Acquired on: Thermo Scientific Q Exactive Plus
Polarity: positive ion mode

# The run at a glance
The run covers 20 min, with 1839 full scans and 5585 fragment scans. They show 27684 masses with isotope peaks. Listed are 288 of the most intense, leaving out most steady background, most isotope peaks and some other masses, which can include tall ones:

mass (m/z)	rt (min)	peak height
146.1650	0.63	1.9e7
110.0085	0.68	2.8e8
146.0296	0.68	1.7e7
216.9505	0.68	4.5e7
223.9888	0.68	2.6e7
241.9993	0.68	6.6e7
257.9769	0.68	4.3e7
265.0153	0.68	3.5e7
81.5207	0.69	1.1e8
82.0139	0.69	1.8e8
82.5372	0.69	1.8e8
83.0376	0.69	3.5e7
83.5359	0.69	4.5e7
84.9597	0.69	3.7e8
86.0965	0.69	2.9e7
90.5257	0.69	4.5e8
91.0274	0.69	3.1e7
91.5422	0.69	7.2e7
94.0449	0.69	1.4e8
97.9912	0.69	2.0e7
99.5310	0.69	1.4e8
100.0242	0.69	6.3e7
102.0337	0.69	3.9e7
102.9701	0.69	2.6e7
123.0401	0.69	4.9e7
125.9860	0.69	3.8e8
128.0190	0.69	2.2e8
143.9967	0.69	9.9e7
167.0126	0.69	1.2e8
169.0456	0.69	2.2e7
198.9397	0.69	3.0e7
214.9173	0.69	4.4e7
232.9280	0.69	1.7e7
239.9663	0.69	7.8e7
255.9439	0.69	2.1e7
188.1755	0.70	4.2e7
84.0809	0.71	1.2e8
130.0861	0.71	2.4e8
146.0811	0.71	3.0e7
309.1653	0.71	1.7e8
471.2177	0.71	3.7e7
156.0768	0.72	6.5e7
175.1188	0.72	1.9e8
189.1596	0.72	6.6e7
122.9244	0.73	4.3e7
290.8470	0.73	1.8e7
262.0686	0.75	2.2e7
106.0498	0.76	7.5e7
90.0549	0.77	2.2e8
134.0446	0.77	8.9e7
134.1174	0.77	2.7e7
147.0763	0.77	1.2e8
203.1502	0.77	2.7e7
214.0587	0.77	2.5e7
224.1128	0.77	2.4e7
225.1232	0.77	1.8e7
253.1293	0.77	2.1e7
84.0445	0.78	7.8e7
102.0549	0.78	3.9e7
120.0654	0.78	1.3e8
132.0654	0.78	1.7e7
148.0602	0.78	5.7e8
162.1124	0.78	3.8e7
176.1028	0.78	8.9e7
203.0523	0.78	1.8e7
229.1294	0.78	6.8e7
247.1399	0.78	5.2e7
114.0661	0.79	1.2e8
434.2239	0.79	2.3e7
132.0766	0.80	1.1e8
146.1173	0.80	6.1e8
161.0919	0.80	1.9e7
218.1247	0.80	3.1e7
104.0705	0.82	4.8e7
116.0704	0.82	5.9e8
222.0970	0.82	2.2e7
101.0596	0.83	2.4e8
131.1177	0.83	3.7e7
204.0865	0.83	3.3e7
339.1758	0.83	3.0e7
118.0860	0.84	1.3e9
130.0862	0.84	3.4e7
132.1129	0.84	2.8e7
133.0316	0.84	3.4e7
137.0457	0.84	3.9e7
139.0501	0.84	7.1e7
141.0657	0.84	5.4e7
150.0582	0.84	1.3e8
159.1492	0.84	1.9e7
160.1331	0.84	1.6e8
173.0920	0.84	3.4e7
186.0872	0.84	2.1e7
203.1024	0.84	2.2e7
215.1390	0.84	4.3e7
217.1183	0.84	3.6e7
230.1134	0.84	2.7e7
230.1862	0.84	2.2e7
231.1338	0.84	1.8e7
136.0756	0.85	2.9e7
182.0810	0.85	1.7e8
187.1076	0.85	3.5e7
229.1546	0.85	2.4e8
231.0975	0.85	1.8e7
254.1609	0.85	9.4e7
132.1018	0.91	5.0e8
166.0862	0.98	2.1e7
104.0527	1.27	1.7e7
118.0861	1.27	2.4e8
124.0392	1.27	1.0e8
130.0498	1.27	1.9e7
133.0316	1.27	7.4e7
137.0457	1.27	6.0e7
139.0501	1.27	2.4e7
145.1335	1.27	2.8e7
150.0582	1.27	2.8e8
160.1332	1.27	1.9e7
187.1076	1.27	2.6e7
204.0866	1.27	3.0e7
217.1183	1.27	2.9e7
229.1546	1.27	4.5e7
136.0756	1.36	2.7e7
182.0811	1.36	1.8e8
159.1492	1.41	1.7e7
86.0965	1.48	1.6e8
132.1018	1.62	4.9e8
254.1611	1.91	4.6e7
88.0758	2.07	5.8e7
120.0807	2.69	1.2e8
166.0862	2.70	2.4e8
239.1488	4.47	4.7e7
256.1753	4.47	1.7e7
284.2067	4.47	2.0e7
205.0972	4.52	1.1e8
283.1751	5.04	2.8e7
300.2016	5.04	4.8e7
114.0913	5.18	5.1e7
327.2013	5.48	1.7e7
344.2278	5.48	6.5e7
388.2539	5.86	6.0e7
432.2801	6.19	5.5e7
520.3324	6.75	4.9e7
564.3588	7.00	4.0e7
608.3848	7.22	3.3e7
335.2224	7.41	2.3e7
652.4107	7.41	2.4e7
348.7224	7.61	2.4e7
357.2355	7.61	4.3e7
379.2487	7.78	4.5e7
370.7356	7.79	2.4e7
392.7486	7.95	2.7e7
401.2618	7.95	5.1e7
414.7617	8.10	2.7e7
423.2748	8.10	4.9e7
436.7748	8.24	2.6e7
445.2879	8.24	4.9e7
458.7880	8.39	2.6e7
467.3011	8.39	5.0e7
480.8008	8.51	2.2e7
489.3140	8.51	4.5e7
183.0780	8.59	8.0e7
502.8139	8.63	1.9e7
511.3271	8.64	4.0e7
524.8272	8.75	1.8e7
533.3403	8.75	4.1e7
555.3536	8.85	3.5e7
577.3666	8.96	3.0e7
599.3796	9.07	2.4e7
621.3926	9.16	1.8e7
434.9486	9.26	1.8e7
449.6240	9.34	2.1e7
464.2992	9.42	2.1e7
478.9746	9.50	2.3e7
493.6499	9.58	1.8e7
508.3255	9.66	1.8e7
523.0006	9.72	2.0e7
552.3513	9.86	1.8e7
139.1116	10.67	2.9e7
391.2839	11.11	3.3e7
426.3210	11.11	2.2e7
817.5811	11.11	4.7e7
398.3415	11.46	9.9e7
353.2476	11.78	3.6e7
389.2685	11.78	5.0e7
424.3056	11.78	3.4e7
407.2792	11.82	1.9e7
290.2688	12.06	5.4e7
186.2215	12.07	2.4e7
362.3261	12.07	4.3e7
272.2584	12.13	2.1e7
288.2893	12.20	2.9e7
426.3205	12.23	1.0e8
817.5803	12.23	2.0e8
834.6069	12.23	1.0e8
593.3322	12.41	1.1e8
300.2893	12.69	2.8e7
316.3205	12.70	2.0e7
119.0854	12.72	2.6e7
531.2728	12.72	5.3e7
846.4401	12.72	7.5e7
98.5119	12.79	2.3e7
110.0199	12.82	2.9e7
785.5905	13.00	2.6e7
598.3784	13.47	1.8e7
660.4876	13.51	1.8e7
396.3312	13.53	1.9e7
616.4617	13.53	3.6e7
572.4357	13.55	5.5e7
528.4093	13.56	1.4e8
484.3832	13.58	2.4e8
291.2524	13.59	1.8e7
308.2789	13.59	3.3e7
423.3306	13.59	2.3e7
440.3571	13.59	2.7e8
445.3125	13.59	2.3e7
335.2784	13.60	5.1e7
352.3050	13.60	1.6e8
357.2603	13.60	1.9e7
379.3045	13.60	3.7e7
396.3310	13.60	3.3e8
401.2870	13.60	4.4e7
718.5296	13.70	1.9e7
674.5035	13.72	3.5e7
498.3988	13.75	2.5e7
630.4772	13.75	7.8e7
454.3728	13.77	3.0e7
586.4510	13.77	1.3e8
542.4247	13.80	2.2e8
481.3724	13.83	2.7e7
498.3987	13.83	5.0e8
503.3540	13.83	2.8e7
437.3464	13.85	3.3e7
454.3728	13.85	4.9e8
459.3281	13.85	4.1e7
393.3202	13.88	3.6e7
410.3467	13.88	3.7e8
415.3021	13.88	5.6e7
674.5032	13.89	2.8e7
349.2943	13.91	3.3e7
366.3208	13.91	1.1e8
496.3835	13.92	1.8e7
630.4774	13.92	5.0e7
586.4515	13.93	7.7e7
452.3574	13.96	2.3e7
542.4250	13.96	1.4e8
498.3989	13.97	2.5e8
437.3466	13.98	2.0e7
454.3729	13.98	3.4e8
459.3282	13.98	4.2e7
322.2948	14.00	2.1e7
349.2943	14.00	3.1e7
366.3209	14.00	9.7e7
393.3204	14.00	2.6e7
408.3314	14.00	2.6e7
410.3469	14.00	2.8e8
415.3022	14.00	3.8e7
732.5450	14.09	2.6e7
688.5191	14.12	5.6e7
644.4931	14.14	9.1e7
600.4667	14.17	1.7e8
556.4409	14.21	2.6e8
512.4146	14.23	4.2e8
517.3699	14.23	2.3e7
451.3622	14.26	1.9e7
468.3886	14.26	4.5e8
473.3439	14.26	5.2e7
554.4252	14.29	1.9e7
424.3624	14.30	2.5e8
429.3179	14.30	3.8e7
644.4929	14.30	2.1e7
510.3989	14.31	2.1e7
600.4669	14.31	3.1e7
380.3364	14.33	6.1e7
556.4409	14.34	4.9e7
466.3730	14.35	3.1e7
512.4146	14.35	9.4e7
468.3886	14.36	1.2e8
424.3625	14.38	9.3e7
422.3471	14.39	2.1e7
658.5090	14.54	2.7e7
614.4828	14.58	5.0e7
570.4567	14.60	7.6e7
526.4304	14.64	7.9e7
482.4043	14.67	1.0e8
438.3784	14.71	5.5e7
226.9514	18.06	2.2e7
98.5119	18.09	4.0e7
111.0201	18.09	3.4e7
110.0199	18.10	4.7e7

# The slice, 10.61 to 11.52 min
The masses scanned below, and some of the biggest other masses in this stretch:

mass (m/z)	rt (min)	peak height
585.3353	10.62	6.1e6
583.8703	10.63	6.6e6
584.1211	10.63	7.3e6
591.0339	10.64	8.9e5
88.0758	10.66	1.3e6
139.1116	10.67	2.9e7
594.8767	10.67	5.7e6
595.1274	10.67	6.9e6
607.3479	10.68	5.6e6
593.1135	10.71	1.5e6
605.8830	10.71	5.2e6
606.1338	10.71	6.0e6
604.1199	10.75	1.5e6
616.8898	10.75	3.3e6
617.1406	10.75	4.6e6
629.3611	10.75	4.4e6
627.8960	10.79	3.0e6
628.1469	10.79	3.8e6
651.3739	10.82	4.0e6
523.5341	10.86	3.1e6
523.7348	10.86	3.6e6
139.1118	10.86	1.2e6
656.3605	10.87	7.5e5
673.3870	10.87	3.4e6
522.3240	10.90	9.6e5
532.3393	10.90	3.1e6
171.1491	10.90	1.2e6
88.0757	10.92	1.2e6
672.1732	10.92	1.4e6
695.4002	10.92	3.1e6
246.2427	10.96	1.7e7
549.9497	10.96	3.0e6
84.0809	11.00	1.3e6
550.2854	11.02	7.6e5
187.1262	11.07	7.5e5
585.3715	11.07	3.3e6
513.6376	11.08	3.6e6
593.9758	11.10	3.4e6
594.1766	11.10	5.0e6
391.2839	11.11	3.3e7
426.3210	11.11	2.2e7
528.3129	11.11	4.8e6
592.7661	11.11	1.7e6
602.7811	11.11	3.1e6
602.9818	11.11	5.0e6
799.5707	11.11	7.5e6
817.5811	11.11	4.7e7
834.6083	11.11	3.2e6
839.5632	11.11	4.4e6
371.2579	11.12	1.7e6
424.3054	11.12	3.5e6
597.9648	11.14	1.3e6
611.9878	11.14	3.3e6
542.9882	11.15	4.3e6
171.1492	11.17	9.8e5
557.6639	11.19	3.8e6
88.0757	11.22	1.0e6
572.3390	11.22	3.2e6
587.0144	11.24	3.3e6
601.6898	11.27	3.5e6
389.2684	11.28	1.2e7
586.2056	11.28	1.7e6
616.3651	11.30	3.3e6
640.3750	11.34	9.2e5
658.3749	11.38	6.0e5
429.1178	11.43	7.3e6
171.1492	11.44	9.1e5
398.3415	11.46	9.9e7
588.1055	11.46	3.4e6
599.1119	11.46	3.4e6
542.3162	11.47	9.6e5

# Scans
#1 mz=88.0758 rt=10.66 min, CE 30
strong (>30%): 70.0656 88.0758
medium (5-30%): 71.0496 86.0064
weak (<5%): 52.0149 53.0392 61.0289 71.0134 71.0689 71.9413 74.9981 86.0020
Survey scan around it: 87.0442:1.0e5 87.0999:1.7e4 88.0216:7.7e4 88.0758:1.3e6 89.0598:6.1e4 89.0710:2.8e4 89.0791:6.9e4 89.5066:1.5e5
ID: C4H10NO+; most likely C4H9NO as [M+H]+. No structure assigned.
Peaks:
  53.0392: C4H5+ loss of H2O + NH3
  70.0656: C4H8N+ loss of H2O
  71.0496: C4H7O+ loss of NH3
  88.0758: C4H10NO+ (precursor)
Chance of each structure for C4H9NO [M+H]+:
  3-iminobutan-2-ol, CC(=N)C(C)O 0.13
  4-iminobutan-2-ol, CC(O)CC=N 0.08
  4-iminobutan-1-ol, N=CCCCO 0.05
  something else 0.74

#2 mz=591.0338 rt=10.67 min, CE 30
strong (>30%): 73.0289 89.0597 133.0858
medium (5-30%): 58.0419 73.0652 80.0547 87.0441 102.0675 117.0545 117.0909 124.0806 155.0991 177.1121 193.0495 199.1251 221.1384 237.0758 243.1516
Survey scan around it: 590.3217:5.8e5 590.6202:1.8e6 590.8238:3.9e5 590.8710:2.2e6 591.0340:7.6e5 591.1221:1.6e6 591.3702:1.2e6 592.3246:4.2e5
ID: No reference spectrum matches. Candidate ion formulas, none certain: C14H25O21P2+ 0.13. By mass alone: 117.0909 C6H13O2+, 117.0545 C5H9O3+, 89.0597 C4H9O2+, 87.0441 C4H7O2+, 73.0652 C4H9O+, 73.0289 C3H5O2+. Often a marker: 89.0597 (polyethylene glycol unit); isomers are possible. The spectrum may be mixed.

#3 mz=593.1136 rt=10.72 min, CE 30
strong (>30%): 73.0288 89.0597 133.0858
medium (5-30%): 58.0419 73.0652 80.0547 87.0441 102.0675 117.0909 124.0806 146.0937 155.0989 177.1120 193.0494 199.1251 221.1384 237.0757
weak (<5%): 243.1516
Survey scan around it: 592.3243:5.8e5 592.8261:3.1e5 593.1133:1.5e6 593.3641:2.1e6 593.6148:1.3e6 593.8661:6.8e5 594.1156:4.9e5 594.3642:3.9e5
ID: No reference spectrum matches. Formula: undetermined. By mass alone: 117.0909 C6H13O2+, 89.0597 C4H9O2+, 87.0441 C4H7O2+, 73.0652 C4H9O+, 73.0288 C3H5O2+. Often a marker: 89.0597 (polyethylene glycol unit); isomers are possible. The spectrum may be mixed.

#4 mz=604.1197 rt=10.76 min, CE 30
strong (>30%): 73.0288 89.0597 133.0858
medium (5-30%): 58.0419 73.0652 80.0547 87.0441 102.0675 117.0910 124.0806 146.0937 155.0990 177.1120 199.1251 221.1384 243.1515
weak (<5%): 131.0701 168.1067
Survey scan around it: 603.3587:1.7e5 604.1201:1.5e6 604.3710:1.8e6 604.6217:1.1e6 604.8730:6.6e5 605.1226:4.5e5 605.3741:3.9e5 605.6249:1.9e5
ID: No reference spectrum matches. Formula: undetermined. By mass alone: 117.0910 C6H13O2+, 89.0597 C4H9O2+, 87.0441 C4H7O2+, 73.0652 C4H9O+, 73.0288 C3H5O2+. Often a marker: 89.0597 (polyethylene glycol unit); isomers are possible. The spectrum may be mixed.

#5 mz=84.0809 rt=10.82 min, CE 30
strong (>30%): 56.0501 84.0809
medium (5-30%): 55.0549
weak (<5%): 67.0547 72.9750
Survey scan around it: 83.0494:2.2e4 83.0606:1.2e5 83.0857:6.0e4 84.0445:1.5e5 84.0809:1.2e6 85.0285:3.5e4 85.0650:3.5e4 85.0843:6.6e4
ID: The ion is C5H10N+.
Peaks:
  55.0549: C4H7+ loss of CH3N
  56.0501: C3H6N+ loss of C2H4
  67.0547: C5H7+ loss of NH3
  84.0809: C5H10N+ (precursor)
Chance of each structure:
  Prolinol, OCC1CCCN1 as [M+H-H2O]+ 0.21
  piperidin-3-ol, OC1CCCNC1 as [M+H-H2O]+ 0.10
  Tetrahydropyridine, C1=CNCCC1 as [M+H]+ 0.05
  something else 0.64

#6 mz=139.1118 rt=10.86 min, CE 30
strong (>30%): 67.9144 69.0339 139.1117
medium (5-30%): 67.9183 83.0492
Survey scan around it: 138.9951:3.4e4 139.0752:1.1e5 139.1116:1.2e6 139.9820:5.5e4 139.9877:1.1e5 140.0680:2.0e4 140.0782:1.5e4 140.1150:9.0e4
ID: The ion is C9H15O+.
Peaks:
  69.0339: C4H5O+ loss of C5H10
  83.0492: C5H7O+ loss of C4H8
  139.1117: C9H15O+ (precursor)
Chance of each structure for C9H14O [M+H]+:
  Isophorone, CC1=CC(=O)CC(C)(C)C1 0.26
  2-pentylfuran, CCCCCc1ccco1 0.08
  nona-1,3-dien-1-one, CCCCCC=CC=C=O 0.04
  something else 0.62

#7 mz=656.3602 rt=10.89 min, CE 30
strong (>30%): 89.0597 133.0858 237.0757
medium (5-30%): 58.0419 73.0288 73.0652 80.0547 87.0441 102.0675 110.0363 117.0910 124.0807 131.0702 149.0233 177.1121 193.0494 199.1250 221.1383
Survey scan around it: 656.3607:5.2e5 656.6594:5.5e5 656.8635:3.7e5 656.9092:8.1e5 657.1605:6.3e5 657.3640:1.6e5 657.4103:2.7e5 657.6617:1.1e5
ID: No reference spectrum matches. Formula: undetermined. By mass alone: 131.0702 C6H11O3+, 117.0910 C6H13O2+, 89.0597 C4H9O2+, 87.0441 C4H7O2+, 73.0652 C4H9O+, 73.0288 C3H5O2+. Often a marker: 89.0597 (polyethylene glycol unit); isomers are possible. The spectrum may be mixed.

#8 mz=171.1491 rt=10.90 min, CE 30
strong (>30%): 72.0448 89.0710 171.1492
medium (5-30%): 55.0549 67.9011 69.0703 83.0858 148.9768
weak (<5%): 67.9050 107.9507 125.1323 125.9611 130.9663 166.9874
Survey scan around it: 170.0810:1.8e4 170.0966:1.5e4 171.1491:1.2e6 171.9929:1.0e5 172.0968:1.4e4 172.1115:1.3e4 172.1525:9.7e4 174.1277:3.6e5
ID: C9H19N2O+; most likely C9H18N2O as [M+H]+. No structure assigned.
Peaks:
  55.0549: C4H7+
  69.0703: C5H9+
  72.0448: C3H6NO+ loss of C6H13N
  83.0858: C6H11+ loss of C3H8N2O
  89.0710: C3H9N2O+ loss of C6H10
  171.1492: C9H19N2O+ (precursor)
Chance of each structure for C9H18N2O [M+H]+:
  3-Cyclohexyl-1,1-dimethylurea, CN(C)C(=O)NC1CCCCC1 0.28
  something else 0.72

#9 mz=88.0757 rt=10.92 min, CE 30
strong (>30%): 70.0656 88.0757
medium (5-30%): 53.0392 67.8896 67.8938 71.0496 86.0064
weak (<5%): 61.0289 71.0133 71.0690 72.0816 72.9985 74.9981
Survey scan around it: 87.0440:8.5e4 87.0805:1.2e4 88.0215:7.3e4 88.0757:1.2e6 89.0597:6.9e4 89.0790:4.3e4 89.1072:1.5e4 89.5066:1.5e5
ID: C4H10NO+; most likely C4H9NO as [M+H]+. No structure assigned.
Peaks:
  53.0392: C4H5+ loss of H2O + NH3
  70.0656: C4H8N+ loss of H2O
  71.0496: C4H7O+ loss of NH3
  88.0757: C4H10NO+ (precursor)
Chance of each structure for C4H9NO [M+H]+:
  3-iminobutan-2-ol, CC(=N)C(C)O 0.13
  4-iminobutan-2-ol, CC(O)CC=N 0.08
  4-iminobutan-1-ol, N=CCCCO 0.05
  something else 0.74

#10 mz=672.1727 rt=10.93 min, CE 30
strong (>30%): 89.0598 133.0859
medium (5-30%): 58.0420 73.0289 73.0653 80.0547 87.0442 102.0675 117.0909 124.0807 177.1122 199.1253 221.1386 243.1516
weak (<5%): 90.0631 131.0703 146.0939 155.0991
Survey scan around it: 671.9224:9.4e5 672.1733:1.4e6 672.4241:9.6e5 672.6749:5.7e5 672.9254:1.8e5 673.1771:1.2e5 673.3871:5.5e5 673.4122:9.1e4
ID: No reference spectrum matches. Formula: undetermined. By mass alone: 117.0909 C6H13O2+, 89.0598 C4H9O2+, 87.0442 C4H7O2+, 73.0653 C4H9O+, 73.0289 C3H5O2+. Often a marker: 89.0598 (polyethylene glycol unit); isomers are possible. The spectrum may be mixed.

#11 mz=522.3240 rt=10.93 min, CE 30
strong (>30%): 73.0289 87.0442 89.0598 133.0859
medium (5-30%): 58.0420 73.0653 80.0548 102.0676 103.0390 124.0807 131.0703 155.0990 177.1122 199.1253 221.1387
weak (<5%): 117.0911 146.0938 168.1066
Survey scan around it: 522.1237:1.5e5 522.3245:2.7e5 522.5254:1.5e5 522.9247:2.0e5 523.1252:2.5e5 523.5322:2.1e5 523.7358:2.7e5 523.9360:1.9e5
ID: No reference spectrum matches. Formula: undetermined. By mass alone: 131.0703 C6H11O3+, 103.0390 C4H7O3+, 89.0598 C4H9O2+, 87.0442 C4H7O2+, 73.0653 C4H9O+, 73.0289 C3H5O2+. Often a marker: 89.0598 (polyethylene glycol unit); isomers are possible. The spectrum may be mixed.

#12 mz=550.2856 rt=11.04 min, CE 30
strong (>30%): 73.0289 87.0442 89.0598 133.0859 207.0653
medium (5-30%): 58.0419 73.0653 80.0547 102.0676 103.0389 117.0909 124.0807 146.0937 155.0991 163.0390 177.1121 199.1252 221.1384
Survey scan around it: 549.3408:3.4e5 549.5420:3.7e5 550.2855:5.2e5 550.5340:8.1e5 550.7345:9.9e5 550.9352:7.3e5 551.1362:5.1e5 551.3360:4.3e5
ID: Ion formula probably C25H44NO12+. The spectrum may be mixed.
Peaks:
  73.0289: C3H5O2+
  73.0653: C4H9O+
  87.0442: C4H7O2+
  89.0598: C4H9O2+
  103.0389: C4H7O3+
  117.0909: C6H13O2+
  163.0390: C9H7O3+
  177.1121: C8H17O4+
  207.0653: C11H11O4+
  221.1384: C10H21O5+

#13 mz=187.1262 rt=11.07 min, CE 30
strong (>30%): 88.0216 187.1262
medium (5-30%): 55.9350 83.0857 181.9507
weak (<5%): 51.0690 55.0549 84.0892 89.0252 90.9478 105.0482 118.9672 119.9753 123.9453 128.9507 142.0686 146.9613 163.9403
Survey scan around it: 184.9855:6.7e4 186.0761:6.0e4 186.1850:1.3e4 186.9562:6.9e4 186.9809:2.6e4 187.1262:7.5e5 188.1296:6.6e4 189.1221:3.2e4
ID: Tentatively 3-cyclohexyl-1,1-dimethylthiourea, CN(C)C(=S)NC1CCCCC1 or a related isomer (C9H18N2S, [M+H]+).
Peaks:
  83.0857: C6H11+
  88.0216: C3H6NS+ loss of C6H13N
  105.0482: C3H9N2S+ loss of C6H10
  187.1262: C9H19N2S+ (precursor)
Chance of each structure for C9H18N2S [M+H]+:
  3-cyclohexyl-1,1-dimethylthiourea, CN(C)C(=S)NC1CCCCC1 0.47
  something else 0.53

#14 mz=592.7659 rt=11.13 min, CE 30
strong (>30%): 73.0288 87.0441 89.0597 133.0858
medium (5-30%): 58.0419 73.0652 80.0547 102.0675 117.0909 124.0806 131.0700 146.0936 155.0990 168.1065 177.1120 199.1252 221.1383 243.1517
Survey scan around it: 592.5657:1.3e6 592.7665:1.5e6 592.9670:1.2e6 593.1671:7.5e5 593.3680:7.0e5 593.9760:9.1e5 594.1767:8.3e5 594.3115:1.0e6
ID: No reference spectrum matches. Formula: undetermined. By mass alone: 117.0909 C6H13O2+, 89.0597 C4H9O2+, 87.0441 C4H7O2+, 73.0652 C4H9O+, 73.0288 C3H5O2+. Often a marker: 89.0597 (polyethylene glycol unit); isomers are possible. The spectrum may be mixed.

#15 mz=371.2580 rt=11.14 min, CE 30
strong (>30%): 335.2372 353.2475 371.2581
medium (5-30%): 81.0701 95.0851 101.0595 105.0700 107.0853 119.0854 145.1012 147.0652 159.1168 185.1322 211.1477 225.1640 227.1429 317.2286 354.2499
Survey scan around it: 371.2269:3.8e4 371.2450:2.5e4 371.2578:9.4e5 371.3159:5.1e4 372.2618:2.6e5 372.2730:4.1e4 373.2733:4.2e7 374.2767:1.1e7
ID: The ion is C24H35O3+. Likely class: Steroids and steroid derivatives. May be an in-source fragment.
Peaks:
  81.0701: C6H9+
  95.0851: C7H11+
  101.0595: C5H9O2+
  105.0700: C8H9+
  107.0853: C8H11+
  119.0854: C9H11+
  145.1012: C11H13+
  159.1168: C12H15+
  185.1322: C14H17+
  211.1477: C16H19+
  225.1640: C17H21+
  227.1429: C16H19O+
  335.2372: C24H31O+ loss of 2 H2O
  353.2475: C24H33O2+ loss of H2O
  371.2581: C24H35O3+ (precursor)

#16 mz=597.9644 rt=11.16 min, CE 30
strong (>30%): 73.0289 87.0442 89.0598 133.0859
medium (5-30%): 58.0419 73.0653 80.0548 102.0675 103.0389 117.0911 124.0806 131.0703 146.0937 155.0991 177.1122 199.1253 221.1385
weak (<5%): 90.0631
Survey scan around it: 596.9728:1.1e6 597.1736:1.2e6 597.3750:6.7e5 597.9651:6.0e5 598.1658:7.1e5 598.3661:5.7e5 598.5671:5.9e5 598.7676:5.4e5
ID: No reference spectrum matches. Formula: undetermined. By mass alone: 131.0703 C6H11O3+, 117.0911 C6H13O2+, 103.0389 C4H7O3+, 89.0598 C4H9O2+, 87.0442 C4H7O2+, 73.0653 C4H9O+, 73.0289 C3H5O2+. Often a marker: 89.0598 (polyethylene glycol unit); isomers are possible. The spectrum may be mixed.

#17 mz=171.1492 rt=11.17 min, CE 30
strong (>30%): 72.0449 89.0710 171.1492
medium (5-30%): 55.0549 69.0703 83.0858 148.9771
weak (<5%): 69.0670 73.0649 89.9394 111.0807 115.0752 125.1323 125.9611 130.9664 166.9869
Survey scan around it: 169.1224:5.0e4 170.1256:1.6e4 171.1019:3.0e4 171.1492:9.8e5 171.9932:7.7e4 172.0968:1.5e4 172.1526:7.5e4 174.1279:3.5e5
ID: C9H19N2O+; most likely C9H18N2O as [M+H]+. No structure assigned.
Peaks:
  55.0549: C4H7+
  69.0703: C5H9+
  72.0449: C3H6NO+ loss of C6H13N
  83.0858: C6H11+ loss of C3H8N2O
  89.0710: C3H9N2O+ loss of C6H10
  171.1492: C9H19N2O+ (precursor)
Chance of each structure for C9H18N2O [M+H]+:
  3-Cyclohexyl-1,1-dimethylurea, CN(C)C(=O)NC1CCCCC1 0.28
  something else 0.72

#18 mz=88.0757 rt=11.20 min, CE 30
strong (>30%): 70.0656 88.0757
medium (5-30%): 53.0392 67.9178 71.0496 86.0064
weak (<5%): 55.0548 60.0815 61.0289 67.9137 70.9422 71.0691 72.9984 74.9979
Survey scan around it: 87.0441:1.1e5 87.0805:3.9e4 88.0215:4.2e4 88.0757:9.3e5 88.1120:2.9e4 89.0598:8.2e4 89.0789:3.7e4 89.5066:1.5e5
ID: C4H10NO+; most likely C4H9NO as [M+H]+. No structure assigned.
Peaks:
  53.0392: C4H5+ loss of H2O + NH3
  70.0656: C4H8N+ loss of H2O
  71.0496: C4H7O+ loss of NH3
  88.0757: C4H10NO+ (precursor)
Chance of each structure for C4H9NO [M+H]+:
  3-iminobutan-2-ol, CC(=N)C(C)O 0.13
  4-iminobutan-2-ol, CC(O)CC=N 0.08
  4-iminobutan-1-ol, N=CCCCO 0.05
  something else 0.74

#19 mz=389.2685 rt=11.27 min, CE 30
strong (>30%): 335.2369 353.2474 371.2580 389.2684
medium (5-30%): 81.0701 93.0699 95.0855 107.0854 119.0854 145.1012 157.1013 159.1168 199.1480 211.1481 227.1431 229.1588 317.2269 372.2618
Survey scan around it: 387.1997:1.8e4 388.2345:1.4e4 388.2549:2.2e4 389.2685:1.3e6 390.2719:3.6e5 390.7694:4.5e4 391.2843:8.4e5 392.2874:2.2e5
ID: The ion is C24H37O4+.
Peaks:
  81.0701: C6H9+
  93.0699: C7H9+
  95.0855: C7H11+
  107.0854: C8H11+
  119.0854: C9H11+
  145.1012: C11H13+
  157.1013: C12H13+
  159.1168: C12H15+
  199.1480: C15H19+
  211.1481: C16H19+
  227.1431: C16H19O+
  229.1588: C16H21O+
  317.2269: C24H29+
  335.2369: C24H31O+ loss of 3 H2O
  353.2474: C24H33O2+ loss of 2 H2O
  371.2580: C24H35O3+ loss of H2O
  389.2684: C24H37O4+ (precursor)

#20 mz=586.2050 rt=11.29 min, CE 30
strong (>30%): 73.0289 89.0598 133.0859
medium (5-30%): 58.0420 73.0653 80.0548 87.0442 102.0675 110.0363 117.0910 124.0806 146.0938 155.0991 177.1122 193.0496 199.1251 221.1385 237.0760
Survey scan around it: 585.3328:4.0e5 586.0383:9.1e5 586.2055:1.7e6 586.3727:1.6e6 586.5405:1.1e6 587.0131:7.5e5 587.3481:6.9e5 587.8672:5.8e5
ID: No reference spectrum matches. Candidate ion formulas, none certain: C26H37NO12P+ 0.12. By mass alone: 117.0910 C6H13O2+, 89.0598 C4H9O2+, 87.0442 C4H7O2+, 73.0653 C4H9O+, 73.0289 C3H5O2+. Often a marker: 89.0598 (polyethylene glycol unit); isomers are possible. The spectrum may be mixed.

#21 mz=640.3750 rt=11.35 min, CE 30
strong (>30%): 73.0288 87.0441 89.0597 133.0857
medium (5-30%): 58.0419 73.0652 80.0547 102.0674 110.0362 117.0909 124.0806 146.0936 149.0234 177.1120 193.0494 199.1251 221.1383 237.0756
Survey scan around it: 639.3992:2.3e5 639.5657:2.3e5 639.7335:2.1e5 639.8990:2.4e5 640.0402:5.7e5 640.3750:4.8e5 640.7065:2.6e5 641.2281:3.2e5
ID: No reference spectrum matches. Formula: undetermined. By mass alone: 117.0909 C6H13O2+, 89.0597 C4H9O2+, 87.0441 C4H7O2+, 73.0652 C4H9O+, 73.0288 C3H5O2+. Often a marker: 89.0597 (polyethylene glycol unit); isomers are possible. The spectrum may be mixed.

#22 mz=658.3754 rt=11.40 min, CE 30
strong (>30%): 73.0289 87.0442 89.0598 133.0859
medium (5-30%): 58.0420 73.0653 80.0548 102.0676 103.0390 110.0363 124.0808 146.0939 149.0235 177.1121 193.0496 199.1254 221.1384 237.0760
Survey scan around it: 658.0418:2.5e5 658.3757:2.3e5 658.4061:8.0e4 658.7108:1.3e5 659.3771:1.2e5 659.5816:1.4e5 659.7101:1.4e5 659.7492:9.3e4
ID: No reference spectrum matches. Formula: undetermined. By mass alone: 103.0390 C4H7O3+, 89.0598 C4H9O2+, 87.0442 C4H7O2+, 73.0653 C4H9O+, 73.0289 C3H5O2+. Often a marker: 89.0598 (polyethylene glycol unit); isomers are possible. The spectrum may be mixed.

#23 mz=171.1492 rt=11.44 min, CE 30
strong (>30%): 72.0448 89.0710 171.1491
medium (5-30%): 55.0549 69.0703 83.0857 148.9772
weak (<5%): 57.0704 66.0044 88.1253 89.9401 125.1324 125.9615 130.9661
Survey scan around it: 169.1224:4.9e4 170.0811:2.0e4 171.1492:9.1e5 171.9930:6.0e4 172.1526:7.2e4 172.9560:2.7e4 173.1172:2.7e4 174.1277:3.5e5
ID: C9H19N2O+; most likely C9H18N2O as [M+H]+. No structure assigned.
Peaks:
  55.0549: C4H7+
  69.0703: C5H9+
  72.0448: C3H6NO+ loss of C6H13N
  83.0857: C6H11+ loss of C3H8N2O
  89.0710: C3H9N2O+ loss of C6H10
  171.1491: C9H19N2O+ (precursor)
Chance of each structure for C9H18N2O [M+H]+:
  3-Cyclohexyl-1,1-dimethylurea, CN(C)C(=O)NC1CCCCC1 0.28
  something else 0.72

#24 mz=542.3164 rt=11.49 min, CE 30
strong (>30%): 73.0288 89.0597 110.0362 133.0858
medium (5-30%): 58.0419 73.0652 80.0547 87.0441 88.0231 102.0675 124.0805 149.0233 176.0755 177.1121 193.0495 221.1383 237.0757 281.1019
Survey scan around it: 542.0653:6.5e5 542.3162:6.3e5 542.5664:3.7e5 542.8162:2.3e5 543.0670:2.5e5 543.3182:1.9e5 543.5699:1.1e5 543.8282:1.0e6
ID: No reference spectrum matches. Candidate ion formulas, none certain: C24H48NO12+ 0.58. Top candidate: [M+NH4]+ of C24H44O12. If C24H48NO12+: fragments: 281.1019 C14H17O6+, 237.0757 C12H13O5+, 221.1383 C10H21O5+, 193.0495 C10H9O4+, 177.1121 C8H17O4+, 149.0233 C8H5O3+, 89.0597 C4H9O2+, 87.0441 C4H7O2+, 73.0652 C4H9O+, 73.0288 C3H5O2+. The spectrum may be mixed.

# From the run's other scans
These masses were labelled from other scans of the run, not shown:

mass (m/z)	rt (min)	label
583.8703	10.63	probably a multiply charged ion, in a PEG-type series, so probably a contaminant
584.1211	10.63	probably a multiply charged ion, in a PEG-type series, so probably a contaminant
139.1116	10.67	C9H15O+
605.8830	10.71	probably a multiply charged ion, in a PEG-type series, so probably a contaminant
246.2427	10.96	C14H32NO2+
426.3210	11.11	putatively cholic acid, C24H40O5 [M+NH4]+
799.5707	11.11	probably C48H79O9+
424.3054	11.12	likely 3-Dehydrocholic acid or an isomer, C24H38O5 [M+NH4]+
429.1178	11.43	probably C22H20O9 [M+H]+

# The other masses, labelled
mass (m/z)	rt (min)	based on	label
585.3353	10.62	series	probably an ethoxylated polymer, in a series 44.026 Da apart in neutral mass
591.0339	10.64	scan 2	unlabelled
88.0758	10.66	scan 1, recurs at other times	probably C4H9NO [M+H]+ (perhaps background, or a peak's tail)
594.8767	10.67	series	probably an ethoxylated polymer, in a series 44.026 Da apart in neutral mass
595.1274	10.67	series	probably an ethoxylated polymer, in a series 44.026 Da apart in neutral mass
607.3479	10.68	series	probably an ethoxylated polymer, in a series 44.026 Da apart in neutral mass
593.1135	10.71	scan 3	unlabelled
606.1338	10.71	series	probably an ethoxylated polymer, in a series 44.026 Da apart in neutral mass
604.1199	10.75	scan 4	unlabelled
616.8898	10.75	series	probably an ethoxylated polymer, in a series 44.026 Da apart in neutral mass
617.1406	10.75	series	probably an ethoxylated polymer, in a series 44.026 Da apart in neutral mass
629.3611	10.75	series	probably an ethoxylated polymer, in a series 44.026 Da apart in neutral mass
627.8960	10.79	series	probably an ethoxylated polymer, in a series 44.026 Da apart in neutral mass
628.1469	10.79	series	probably an ethoxylated polymer, in a series 44.026 Da apart in neutral mass
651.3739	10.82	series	probably an ethoxylated polymer, in a series 44.026 Da apart in neutral mass
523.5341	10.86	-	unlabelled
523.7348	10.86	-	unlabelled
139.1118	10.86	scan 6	C9H15O+
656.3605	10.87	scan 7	unlabelled
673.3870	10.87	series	probably an ethoxylated polymer, in a series 44.026 Da apart in neutral mass
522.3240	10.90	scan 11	unlabelled
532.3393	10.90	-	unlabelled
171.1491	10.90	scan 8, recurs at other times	probably C9H18N2O [M+H]+ (perhaps background, or a peak's tail)
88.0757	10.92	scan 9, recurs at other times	probably C4H9NO [M+H]+ (perhaps background, or a peak's tail)
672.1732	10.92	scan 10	unlabelled
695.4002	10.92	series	probably an ethoxylated polymer, in a series 44.026 Da apart in neutral mass
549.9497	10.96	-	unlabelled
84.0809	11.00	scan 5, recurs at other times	C5H10N+ (perhaps background, or a peak's tail)
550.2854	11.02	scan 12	tentatively C25H44NO12+ (the spectrum may be mixed)
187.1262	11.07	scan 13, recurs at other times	tentatively 3-cyclohexyl-1,1-dimethylthiourea or an isomer, C9H18N2S [M+H]+ (perhaps background, or a peak's tail)
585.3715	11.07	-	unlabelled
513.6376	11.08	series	probably an ethoxylated polymer, in a series 44.026 Da apart in neutral mass
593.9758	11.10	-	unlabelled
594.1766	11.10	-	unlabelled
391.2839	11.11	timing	probably [M+H-H2O]+ of the molecule that gives 426.3210 (putatively cholic acid)
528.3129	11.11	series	probably an ethoxylated polymer, in a series 44.026 Da apart in neutral mass
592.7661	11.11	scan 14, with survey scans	probably an isotope peak of 590.7715
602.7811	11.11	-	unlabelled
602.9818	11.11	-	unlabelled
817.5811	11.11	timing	probably [2M+H]+ of the molecule that gives 426.3210 (putatively cholic acid)
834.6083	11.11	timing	probably [2M+NH4]+ of the molecule that gives 426.3210 (putatively cholic acid)
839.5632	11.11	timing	probably [2M+Na]+ of the molecule that gives 426.3210 (putatively cholic acid)
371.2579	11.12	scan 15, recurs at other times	C24H35O3+ (perhaps background, or a peak's tail)
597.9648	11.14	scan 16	unlabelled
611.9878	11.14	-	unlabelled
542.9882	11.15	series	probably an ethoxylated polymer, in a series 44.026 Da apart in neutral mass
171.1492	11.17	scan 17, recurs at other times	probably C9H18N2O [M+H]+ (perhaps background, or a peak's tail)
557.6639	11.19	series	probably an ethoxylated polymer, in a series 44.026 Da apart in neutral mass
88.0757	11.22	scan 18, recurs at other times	probably C4H9NO [M+H]+ (perhaps background, or a peak's tail)
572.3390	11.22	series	probably an ethoxylated polymer, in a series 44.026 Da apart in neutral mass
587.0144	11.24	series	probably an ethoxylated polymer, in a series 44.026 Da apart in neutral mass
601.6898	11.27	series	probably an ethoxylated polymer, in a series 44.026 Da apart in neutral mass
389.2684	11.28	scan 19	C24H37O4+
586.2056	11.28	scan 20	unlabelled
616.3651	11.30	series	probably an ethoxylated polymer, in a series 44.026 Da apart in neutral mass
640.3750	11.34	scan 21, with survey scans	probably an isotope peak of 640.0406
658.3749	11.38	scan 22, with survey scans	probably an isotope peak of 658.0406
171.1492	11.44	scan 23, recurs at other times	probably C9H18N2O [M+H]+ (perhaps background, or a peak's tail)
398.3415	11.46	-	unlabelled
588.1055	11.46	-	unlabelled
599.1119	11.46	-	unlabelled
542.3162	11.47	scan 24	unlabelled

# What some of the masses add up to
- At 11.11 min, 5 masses probably come from one molecule, putatively cholic acid (C24H40O5): 426.3210 [M+NH4]+, 391.2839 [M+H-H2O]+, 817.5811 [2M+H]+, 839.5632 [2M+Na]+ and 834.6083 [2M+NH4]+.